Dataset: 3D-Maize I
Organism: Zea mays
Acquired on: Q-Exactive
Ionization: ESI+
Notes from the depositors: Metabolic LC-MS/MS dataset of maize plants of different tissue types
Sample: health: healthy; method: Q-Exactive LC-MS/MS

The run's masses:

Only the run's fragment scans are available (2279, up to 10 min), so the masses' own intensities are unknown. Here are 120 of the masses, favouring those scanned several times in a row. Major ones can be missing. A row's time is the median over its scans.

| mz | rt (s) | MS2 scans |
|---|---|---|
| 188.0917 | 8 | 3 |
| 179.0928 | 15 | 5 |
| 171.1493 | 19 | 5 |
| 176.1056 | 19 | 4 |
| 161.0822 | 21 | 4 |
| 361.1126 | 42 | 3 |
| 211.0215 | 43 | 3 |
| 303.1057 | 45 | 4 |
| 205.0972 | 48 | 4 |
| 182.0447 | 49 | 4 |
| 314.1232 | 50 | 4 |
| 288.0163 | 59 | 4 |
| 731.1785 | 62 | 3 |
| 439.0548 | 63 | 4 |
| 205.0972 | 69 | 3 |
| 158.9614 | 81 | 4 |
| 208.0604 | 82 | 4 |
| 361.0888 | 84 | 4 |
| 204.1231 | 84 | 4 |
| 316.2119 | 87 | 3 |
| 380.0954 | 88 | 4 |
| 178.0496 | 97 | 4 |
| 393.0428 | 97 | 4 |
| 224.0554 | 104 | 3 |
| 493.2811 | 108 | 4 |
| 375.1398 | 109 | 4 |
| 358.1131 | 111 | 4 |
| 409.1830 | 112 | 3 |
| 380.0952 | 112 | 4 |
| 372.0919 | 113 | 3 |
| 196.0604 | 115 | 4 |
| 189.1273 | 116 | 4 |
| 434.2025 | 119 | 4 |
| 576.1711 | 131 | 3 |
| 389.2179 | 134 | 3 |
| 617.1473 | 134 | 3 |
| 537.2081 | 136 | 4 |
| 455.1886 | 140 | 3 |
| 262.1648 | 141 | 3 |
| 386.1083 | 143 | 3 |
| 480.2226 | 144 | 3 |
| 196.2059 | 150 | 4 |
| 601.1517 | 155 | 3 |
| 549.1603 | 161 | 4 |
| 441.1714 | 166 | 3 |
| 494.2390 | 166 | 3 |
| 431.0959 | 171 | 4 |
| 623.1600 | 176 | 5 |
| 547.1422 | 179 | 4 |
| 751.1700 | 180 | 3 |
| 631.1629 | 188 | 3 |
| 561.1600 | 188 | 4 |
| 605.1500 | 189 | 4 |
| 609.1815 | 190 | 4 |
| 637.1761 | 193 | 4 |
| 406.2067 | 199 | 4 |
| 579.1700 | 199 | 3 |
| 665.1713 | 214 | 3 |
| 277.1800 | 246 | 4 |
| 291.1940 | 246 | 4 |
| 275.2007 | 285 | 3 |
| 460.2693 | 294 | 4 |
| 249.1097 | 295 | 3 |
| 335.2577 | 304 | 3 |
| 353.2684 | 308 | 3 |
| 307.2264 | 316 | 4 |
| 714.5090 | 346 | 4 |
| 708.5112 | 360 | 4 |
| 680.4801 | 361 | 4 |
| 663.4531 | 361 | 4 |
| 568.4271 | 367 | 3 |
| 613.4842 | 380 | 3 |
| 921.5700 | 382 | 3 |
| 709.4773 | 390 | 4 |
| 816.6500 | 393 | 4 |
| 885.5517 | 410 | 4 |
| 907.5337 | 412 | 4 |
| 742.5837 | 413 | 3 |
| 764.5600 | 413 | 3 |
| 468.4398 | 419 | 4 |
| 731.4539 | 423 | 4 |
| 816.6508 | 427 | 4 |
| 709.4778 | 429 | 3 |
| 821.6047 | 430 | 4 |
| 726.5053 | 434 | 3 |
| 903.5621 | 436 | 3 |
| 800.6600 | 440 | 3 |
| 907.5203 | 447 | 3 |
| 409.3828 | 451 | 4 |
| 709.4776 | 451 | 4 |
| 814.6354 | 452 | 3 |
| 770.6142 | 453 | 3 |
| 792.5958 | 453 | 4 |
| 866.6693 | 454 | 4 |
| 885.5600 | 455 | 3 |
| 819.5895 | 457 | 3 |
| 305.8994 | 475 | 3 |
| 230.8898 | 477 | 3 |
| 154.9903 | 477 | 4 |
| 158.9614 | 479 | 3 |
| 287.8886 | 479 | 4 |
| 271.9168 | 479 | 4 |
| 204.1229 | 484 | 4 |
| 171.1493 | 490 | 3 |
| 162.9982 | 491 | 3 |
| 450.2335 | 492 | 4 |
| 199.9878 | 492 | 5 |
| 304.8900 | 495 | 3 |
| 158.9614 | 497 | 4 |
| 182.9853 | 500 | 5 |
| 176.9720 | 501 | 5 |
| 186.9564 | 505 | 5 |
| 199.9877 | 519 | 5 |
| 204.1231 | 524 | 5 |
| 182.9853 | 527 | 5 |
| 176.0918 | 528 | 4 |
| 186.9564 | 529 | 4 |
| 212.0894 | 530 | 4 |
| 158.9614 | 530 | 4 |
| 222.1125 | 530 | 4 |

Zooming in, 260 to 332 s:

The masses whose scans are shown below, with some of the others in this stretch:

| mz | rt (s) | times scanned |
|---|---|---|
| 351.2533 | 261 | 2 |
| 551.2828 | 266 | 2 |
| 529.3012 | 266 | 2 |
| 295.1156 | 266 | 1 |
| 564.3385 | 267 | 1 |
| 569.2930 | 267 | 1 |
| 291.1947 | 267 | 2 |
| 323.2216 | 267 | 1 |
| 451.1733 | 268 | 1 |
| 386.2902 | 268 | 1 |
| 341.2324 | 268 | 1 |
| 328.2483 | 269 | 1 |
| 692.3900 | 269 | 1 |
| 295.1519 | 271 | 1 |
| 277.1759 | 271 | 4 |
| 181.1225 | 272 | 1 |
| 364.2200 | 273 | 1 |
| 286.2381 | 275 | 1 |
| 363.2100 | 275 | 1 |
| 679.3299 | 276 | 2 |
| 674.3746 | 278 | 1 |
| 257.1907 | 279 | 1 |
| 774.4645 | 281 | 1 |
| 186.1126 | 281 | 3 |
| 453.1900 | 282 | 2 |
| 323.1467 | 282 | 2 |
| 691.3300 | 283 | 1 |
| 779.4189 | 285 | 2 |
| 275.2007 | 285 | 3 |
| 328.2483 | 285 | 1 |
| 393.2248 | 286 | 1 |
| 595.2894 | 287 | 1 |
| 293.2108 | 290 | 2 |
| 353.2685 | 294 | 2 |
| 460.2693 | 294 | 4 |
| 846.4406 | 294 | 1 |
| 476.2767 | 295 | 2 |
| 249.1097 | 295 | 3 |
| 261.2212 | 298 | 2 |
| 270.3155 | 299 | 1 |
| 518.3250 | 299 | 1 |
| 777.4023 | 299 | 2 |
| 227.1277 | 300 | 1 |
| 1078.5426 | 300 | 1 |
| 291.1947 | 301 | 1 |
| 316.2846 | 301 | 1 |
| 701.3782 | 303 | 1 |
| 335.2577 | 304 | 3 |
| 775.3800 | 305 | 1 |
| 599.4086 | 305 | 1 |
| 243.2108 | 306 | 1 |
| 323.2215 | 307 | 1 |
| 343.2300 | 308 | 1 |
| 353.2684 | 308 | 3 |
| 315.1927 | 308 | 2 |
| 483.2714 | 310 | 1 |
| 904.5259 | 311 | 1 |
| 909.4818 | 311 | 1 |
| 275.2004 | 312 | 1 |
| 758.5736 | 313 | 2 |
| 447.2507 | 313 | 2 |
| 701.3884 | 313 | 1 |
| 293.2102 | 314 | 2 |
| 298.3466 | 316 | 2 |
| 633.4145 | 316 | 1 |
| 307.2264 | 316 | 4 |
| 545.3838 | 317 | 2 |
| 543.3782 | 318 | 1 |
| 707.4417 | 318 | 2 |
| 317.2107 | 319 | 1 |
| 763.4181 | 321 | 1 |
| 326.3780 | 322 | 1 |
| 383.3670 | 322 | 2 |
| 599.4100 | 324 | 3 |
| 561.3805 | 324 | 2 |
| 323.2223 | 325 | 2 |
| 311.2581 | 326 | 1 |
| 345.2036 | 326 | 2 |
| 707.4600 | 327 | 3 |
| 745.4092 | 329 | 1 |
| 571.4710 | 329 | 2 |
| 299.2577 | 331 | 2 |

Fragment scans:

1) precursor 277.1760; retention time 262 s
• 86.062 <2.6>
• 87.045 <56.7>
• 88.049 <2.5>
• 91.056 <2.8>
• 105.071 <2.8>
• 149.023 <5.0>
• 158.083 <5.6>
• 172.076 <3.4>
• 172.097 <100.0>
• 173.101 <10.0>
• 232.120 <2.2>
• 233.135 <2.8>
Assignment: Peaks explained: 172.097 C8H14NO3+, 149.023 C8H5O3+, 87.045 C4H7O2+. Best ion formula, uncertain: C12H25N2O5+. Estimated probability 0.90.

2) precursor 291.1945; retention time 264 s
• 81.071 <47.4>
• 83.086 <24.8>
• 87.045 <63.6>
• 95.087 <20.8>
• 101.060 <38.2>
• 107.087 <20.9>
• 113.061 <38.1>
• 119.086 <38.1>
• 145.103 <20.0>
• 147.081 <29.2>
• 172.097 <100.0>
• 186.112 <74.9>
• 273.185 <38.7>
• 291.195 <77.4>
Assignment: Peaks explained: 273.185 C18H25O2+, 87.045 C4H7O2+, 81.071 C6H9+. Best ion formula, uncertain: C18H27O3+.

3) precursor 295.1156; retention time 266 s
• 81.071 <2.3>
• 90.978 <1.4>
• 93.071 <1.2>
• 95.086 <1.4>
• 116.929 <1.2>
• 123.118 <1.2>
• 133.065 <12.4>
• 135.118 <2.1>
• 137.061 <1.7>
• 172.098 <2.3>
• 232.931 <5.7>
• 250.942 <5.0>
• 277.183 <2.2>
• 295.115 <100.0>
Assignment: Best ion formula, uncertain: C13H20NaO6+. Another ion of the same compound would help confirm this.

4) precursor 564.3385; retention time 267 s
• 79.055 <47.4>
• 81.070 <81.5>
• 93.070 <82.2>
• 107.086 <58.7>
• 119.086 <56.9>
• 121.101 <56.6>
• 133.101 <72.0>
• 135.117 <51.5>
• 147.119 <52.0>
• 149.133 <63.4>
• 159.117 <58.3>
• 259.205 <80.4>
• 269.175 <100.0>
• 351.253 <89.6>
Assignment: Likely formula C27H46O11 ([M+NH4]+, ion C27H50NO11+). Estimated probability 0.80.

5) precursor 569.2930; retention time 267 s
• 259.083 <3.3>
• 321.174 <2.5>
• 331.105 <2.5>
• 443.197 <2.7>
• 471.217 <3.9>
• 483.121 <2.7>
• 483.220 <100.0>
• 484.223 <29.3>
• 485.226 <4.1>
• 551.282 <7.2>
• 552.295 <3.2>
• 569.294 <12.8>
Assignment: Comes out with scan 4, and together they fit one molecule, C27H46O11, as [M+NH4]+ there and [M+Na]+ here. The ion is then C27H46NaO11+.

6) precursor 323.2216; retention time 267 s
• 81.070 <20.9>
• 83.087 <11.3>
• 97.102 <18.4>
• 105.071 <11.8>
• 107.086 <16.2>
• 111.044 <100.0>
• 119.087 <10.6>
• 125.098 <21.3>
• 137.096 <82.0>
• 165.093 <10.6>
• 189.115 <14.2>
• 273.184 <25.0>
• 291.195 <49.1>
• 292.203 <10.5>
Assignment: A weak lead: FA 18:4;O2 methyl ester, C19H30O4, [M+H]+. Estimated probability 0.52.

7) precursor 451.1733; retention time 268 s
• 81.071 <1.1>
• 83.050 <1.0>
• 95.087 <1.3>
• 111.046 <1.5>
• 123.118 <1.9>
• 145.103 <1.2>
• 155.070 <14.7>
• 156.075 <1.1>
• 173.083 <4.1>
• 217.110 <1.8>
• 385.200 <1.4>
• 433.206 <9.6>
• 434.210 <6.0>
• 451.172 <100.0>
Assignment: Best ion formula, uncertain: C24H28NaO7+. Another ion of the same compound would help confirm this.

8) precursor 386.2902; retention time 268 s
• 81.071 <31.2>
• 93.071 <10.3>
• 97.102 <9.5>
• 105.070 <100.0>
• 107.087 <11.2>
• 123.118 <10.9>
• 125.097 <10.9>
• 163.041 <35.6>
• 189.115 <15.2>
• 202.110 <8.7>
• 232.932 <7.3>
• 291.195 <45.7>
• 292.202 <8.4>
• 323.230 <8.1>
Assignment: [M+NH4]+ of C21H36O5; a weak lead is Carboprost, CCCCCC(C)(O)C=CC1C(O)CC(O)C1CC=CCCCC(=O)O or something close to it. This scan alone may not settle the call. Estimated probability 0.55.
Ranked candidates for C21H36O5 [M+NH4]+:
- Carboprost, CCCCCC(C)(O)C=CC1C(O)CC(O)C1CC=CCCCC(=O)O: 0.31
- something else: 0.69

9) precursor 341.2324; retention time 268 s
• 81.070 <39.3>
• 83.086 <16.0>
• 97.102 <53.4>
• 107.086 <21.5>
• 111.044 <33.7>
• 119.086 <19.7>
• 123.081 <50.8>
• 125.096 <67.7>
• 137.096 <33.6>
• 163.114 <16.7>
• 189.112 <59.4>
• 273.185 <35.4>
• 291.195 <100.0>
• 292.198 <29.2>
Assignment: Composition C19H33O5+; not identified further. Estimated probability 0.99.

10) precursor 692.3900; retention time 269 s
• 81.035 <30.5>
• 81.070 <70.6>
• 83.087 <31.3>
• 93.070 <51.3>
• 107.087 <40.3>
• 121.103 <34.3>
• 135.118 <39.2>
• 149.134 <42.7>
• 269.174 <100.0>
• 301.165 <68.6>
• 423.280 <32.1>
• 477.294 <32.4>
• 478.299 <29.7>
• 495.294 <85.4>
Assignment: Small ions: 93.070 C7H9+, 81.070 C6H9+.

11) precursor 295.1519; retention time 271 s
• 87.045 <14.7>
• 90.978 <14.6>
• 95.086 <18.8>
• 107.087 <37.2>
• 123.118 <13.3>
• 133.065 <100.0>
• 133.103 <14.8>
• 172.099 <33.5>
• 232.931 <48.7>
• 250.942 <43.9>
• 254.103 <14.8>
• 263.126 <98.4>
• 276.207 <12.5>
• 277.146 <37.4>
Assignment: Neutral losses: CH4O to 263.126.

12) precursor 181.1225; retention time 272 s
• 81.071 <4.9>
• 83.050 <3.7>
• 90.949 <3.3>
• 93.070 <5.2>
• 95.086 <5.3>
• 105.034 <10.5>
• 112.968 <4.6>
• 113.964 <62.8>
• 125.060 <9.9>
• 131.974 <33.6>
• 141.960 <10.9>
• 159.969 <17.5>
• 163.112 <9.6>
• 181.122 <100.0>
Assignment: Composition C11H17O2+; not identified further. This scan alone may not settle the call. Much of the strong signal is not assigned to this ion.

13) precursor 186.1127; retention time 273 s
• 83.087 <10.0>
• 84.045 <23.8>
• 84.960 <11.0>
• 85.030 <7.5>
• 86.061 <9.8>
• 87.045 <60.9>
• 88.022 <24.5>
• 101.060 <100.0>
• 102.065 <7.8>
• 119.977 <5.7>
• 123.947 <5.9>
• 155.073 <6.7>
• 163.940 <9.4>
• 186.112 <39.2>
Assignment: Fragments: 101.060 C5H9O2+, 87.045 C4H7O2+. Best ion formula, uncertain: C9H16NO3+. Estimated probability 0.78.

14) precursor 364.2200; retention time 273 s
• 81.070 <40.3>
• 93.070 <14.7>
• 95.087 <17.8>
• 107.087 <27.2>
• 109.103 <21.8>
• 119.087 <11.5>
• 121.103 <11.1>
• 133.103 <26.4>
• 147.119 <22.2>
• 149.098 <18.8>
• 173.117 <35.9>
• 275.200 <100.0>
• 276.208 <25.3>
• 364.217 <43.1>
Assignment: Small ions: 93.070 C7H9+, 81.070 C6H9+.

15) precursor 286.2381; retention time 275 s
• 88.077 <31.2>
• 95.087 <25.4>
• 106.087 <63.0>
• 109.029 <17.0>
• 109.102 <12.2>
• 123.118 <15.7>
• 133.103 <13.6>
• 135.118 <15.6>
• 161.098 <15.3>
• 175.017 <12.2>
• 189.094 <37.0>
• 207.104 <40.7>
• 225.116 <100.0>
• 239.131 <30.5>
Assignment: Best ion formula, uncertain: C16H32NO3+. Much of the strong signal is not assigned to this ion.

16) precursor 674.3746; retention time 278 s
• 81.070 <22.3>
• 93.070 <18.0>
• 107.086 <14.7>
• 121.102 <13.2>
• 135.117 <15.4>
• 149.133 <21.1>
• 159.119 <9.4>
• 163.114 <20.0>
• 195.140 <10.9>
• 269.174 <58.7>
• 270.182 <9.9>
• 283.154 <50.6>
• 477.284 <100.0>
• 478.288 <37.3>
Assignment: Assigned ions: 477.284 C27H41O7+, 283.154 C15H23O5+, 269.174 C15H25O4+, 81.070 C6H9+. Likely formula C33H52O13 ([M+NH4]+, ion C33H56NO13+). Estimated probability 0.92.

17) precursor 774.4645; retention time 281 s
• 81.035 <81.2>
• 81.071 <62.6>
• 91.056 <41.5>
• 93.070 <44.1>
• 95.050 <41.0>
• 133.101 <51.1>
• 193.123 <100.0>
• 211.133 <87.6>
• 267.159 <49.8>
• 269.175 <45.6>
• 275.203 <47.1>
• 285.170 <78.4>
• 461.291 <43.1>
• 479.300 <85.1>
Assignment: Small ions: 133.101 C10H13+, 93.070 C7H9+.

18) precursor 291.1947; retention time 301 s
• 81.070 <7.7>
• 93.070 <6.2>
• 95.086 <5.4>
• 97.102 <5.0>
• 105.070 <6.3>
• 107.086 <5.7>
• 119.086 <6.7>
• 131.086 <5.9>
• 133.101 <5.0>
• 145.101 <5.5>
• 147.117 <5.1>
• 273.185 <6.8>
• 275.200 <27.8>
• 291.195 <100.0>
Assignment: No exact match. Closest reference: FA 18:2;O3 ([M+H-2H2O]+ 293.2111), shifted by -2.0157 (-H2). That gives C18H27O3+. The link is tentative.

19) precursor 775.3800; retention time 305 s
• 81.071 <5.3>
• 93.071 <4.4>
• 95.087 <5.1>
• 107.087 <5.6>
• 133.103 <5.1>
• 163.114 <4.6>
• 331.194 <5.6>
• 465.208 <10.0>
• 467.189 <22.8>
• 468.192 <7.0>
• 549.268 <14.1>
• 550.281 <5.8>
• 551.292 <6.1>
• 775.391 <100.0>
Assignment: No confident match or formula.

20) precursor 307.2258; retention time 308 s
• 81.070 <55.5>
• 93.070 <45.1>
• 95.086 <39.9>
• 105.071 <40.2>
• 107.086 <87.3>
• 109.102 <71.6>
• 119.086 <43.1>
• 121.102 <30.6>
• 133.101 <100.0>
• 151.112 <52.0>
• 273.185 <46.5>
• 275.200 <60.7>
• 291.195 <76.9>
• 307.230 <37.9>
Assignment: Fragment formulas: 291.195 C18H27O3+, 133.101 C10H13+, 109.102 C8H13+, 107.086 C8H11+. Composition C19H31O3+; not identified further. Estimated probability 1.00.

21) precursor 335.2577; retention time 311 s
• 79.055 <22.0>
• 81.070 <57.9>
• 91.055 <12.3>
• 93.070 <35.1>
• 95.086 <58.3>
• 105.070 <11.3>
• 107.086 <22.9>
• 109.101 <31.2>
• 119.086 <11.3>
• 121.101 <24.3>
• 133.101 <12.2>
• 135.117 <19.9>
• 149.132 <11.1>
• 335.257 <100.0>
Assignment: Composition C21H35O3+; not identified further. Estimated probability 1.00.

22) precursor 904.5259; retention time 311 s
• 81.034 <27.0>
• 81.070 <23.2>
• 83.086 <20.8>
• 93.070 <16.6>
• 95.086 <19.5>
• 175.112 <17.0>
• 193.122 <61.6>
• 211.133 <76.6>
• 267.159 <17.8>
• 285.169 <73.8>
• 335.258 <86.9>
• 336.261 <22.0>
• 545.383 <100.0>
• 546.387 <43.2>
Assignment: Fragments: 545.383 C33H53O6+, 335.258 C21H35O3+, 285.169 C15H25O5+, 211.133 C12H19O3+. Likely formula C45H74O17 ([M+NH4]+, ion C45H78NO17+). Estimated probability 0.95.

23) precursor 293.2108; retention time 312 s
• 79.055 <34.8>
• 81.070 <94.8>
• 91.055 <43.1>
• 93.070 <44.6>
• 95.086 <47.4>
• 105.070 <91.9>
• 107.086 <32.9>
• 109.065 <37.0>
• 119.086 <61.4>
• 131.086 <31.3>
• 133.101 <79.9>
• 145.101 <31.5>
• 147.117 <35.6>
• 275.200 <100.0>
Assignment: Fragments: 275.200 C18H27O2+, 81.070 C6H9+. Composition C18H29O3+; not identified further. Estimated probability 1.00.

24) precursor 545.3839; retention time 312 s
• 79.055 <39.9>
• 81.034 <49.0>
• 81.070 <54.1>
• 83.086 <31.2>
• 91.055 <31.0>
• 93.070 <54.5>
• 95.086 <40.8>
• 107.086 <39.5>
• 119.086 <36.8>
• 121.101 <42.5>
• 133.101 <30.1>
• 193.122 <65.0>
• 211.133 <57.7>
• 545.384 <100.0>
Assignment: Composition C33H53O6+; not identified further. Estimated probability 0.94.

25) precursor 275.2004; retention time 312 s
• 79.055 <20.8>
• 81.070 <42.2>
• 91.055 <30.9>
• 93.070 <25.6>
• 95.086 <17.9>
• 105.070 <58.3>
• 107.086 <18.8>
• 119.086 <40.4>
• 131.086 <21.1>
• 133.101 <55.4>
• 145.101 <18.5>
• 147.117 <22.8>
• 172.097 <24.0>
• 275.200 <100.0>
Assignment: Composition C18H27O2+; not identified further. Estimated probability 1.00. Likely class: Fatty Acyls.

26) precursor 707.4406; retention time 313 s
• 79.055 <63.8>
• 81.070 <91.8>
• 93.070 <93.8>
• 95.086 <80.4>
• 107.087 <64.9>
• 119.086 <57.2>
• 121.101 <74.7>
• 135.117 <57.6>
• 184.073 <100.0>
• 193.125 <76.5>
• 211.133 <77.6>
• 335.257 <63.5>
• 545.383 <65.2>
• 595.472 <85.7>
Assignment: Small ions: 121.101 C9H13+, 95.086 C7H11+, 93.070 C7H9+, 81.070 C6H9+, 79.055 C6H7+.

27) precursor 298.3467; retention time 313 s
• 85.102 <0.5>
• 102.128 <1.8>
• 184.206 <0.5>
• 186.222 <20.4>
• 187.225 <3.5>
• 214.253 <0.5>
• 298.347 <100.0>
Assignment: Composition C20H44N+; not identified further. Estimated probability 0.97. Likely class: Organonitrogen compounds.

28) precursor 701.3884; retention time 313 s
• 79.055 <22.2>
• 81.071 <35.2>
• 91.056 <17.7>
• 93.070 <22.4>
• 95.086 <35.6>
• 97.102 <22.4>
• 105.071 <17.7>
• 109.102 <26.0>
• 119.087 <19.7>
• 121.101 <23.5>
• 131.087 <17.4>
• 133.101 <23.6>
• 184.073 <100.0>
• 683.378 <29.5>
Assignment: Fragment formulas: 683.378 C41H49F2N4O3+, 109.102 C8H13+, 95.086 C7H11+, 81.071 C6H9+. Formula only (level 4): ion C41H51F2N4O4+; adduct uncertain.

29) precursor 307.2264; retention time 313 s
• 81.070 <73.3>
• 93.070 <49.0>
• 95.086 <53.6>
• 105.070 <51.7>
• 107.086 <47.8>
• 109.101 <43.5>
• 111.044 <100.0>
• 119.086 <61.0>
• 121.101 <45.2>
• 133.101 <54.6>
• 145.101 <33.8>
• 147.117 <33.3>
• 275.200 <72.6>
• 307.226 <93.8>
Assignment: Fragments: 111.044 C6H7O2+, 81.070 C6H9+. Composition C19H31O3+; not identified further. Estimated probability 1.00.

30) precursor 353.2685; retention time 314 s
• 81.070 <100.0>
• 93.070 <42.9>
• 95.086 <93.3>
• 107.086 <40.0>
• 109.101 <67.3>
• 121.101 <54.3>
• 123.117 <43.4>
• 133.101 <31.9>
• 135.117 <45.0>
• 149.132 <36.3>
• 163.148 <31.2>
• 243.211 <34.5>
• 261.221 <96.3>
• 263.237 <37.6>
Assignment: Peaks explained: 261.221 C18H29O+, 81.070 C6H9+. Composition C21H37O4+; not identified further. Estimated probability 1.00.

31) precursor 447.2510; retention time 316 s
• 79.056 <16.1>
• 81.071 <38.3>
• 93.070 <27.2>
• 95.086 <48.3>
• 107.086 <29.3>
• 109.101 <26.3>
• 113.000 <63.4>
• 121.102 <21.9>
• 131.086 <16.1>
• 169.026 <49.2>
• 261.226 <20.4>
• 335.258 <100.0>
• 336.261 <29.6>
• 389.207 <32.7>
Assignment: Likely formula C22H39O7P ([M+H]+, ion C22H40O7P+). Estimated probability 0.97. Likely class: Glycerophospholipids.
Ranked candidates for C22H39O7P [M+H]+:
- CCC=CCC=CCC=CCCCCCCCC(=O)OCC(O)COP(=O)(O)OC (in silico): 0.11
- CCC=CCC=CCC=CCCCCCCCC(=O)OC(CO)COP(=O)(O)OC (in silico): 0.04
- something else: 0.85

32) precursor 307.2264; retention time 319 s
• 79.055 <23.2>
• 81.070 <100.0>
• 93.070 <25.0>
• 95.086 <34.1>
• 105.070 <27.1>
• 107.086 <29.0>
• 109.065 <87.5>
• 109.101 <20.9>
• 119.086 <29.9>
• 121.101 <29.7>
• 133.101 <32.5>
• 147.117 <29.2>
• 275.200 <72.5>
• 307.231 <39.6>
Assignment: Fragments: 275.200 C18H27O2+, 109.065 C7H9O+, 95.086 C7H11+, 81.070 C6H9+. Composition C19H31O3+; not identified further. Estimated probability 1.00.

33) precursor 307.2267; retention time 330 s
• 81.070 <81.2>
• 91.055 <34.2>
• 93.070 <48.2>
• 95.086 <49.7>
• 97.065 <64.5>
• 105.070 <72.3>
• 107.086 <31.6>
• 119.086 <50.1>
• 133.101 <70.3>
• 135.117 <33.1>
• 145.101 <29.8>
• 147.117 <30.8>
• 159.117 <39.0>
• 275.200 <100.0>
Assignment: Assigned product ions: 275.200 C18H27O2+, 133.101 C10H13+, 119.086 C9H11+, 105.070 C8H9+, 97.065 C6H9O+, 81.070 C6H9+. Composition C19H31O3+; not identified further. Estimated probability 1.00.

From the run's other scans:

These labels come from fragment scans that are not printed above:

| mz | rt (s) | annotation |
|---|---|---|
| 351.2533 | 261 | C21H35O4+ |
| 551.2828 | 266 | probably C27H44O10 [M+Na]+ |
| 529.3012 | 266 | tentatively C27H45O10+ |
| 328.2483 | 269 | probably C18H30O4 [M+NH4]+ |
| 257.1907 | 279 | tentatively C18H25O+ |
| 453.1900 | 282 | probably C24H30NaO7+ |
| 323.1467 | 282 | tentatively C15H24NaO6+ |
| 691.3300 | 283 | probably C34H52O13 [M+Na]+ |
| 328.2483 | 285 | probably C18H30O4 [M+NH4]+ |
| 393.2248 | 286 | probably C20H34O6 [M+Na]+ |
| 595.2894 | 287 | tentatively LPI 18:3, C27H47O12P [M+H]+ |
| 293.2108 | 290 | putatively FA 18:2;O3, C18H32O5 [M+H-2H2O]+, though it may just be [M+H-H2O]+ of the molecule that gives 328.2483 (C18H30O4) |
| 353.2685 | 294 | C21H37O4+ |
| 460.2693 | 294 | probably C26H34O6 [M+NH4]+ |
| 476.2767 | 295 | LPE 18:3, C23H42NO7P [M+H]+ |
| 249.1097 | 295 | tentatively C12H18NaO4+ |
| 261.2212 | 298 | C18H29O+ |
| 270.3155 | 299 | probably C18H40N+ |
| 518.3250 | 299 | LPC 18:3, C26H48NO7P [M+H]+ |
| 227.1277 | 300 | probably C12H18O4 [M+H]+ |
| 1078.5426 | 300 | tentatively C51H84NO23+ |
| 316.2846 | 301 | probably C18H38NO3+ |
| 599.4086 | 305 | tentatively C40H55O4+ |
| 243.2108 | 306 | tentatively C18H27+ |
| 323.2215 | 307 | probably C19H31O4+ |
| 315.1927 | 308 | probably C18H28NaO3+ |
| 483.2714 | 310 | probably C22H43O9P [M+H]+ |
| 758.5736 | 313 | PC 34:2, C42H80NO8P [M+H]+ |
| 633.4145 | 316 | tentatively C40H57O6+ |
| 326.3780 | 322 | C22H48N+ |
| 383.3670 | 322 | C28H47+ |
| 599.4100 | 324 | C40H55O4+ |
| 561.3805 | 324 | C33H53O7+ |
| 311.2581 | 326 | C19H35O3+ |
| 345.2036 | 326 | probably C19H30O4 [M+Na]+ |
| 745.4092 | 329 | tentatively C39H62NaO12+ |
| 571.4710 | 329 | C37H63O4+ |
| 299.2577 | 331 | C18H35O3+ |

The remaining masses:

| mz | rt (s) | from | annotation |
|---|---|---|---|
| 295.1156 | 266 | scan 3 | tentatively C13H20NaO6+ |
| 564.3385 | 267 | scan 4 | probably C27H46O11 [M+NH4]+ |
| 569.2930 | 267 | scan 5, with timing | probably [M+Na]+ of the molecule that gives 564.3385 (C27H46O11) |
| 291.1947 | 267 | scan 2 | tentatively C18H27O3+ |
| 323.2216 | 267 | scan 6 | tentatively FA 18:4;O2 methyl ester, C19H30O4 [M+H]+ |
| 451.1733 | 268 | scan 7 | tentatively C24H28NaO7+ |
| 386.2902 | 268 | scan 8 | tentatively Carboprost or an isomer, C21H36O5 [M+NH4]+ |
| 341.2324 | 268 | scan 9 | C19H33O5+ |
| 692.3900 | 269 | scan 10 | not assigned |
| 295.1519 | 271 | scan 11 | not assigned |
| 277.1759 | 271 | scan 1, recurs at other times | tentatively C12H25N2O5+ (perhaps background, or a peak's tail) |
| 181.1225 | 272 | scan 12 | probably C11H17O2+ (the spectrum may be mixed) |
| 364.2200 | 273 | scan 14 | not assigned |
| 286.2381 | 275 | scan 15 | tentatively C16H32NO3+ (the spectrum may be mixed) |
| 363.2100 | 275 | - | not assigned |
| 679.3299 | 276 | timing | probably [M+Na]+ of the molecule that gives 674.3746 (C33H52O13) |
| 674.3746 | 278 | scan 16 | probably C33H52O13 [M+NH4]+ |
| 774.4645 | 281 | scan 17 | not assigned |
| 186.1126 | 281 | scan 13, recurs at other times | tentatively C9H16NO3+ (perhaps background, or a peak's tail) |
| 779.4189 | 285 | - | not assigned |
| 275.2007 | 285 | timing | probably [M+H-2H2O]+ of the molecule that gives 328.2483 (C18H30O4) |
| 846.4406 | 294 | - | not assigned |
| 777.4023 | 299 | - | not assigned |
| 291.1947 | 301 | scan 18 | C18H27O3+ |
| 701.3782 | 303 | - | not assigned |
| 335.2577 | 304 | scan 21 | C21H35O3+ |
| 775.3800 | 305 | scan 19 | not assigned |
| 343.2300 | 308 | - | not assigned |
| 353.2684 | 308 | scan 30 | C21H37O4+ |
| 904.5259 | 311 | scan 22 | probably C45H74O17 [M+NH4]+ |
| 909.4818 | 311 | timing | probably [M+Na]+ of the molecule that gives 904.5259 (C45H74O17) |
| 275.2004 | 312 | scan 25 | C18H27O2+ |
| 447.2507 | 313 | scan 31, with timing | probably [M+H-2H2O]+ of the molecule that gives 483.2714 (C22H43O9P) |
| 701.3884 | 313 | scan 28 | C41H51F2N4O4+ |
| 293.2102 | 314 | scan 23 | C18H29O3+ |
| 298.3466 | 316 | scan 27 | C20H44N+ |
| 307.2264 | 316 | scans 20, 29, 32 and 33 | C19H31O3+ |
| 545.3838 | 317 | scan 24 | C33H53O6+ |
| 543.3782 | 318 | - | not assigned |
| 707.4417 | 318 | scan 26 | not assigned |
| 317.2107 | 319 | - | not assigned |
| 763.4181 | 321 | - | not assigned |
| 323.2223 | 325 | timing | probably [M+H]+ of the molecule that gives 345.2036 (C19H30O4) |
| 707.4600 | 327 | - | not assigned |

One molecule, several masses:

- At 267 s, 2 masses probably come from one molecule, C27H46O11: 564.3385 [M+NH4]+ and 569.2930 [M+Na]+.
- At 278 s, 2 masses probably come from one molecule, C33H52O13: 674.3746 [M+NH4]+ and 679.3299 [M+Na]+.
- At 285 s, 2 masses probably come from one molecule, C18H30O4: 328.2483 [M+NH4]+ and 275.2007 [M+H-2H2O]+.
- At 310 s, 2 masses probably come from one molecule, C22H43O9P: 483.2714 [M+H]+ and 447.2507 [M+H-2H2O]+.
- At 311 s, 2 masses probably come from one molecule, C45H74O17: 904.5259 [M+NH4]+ and 909.4818 [M+Na]+.
- At 326 s, 2 masses probably come from one molecule, C19H30O4: 345.2036 [M+Na]+ and 323.2223 [M+H]+.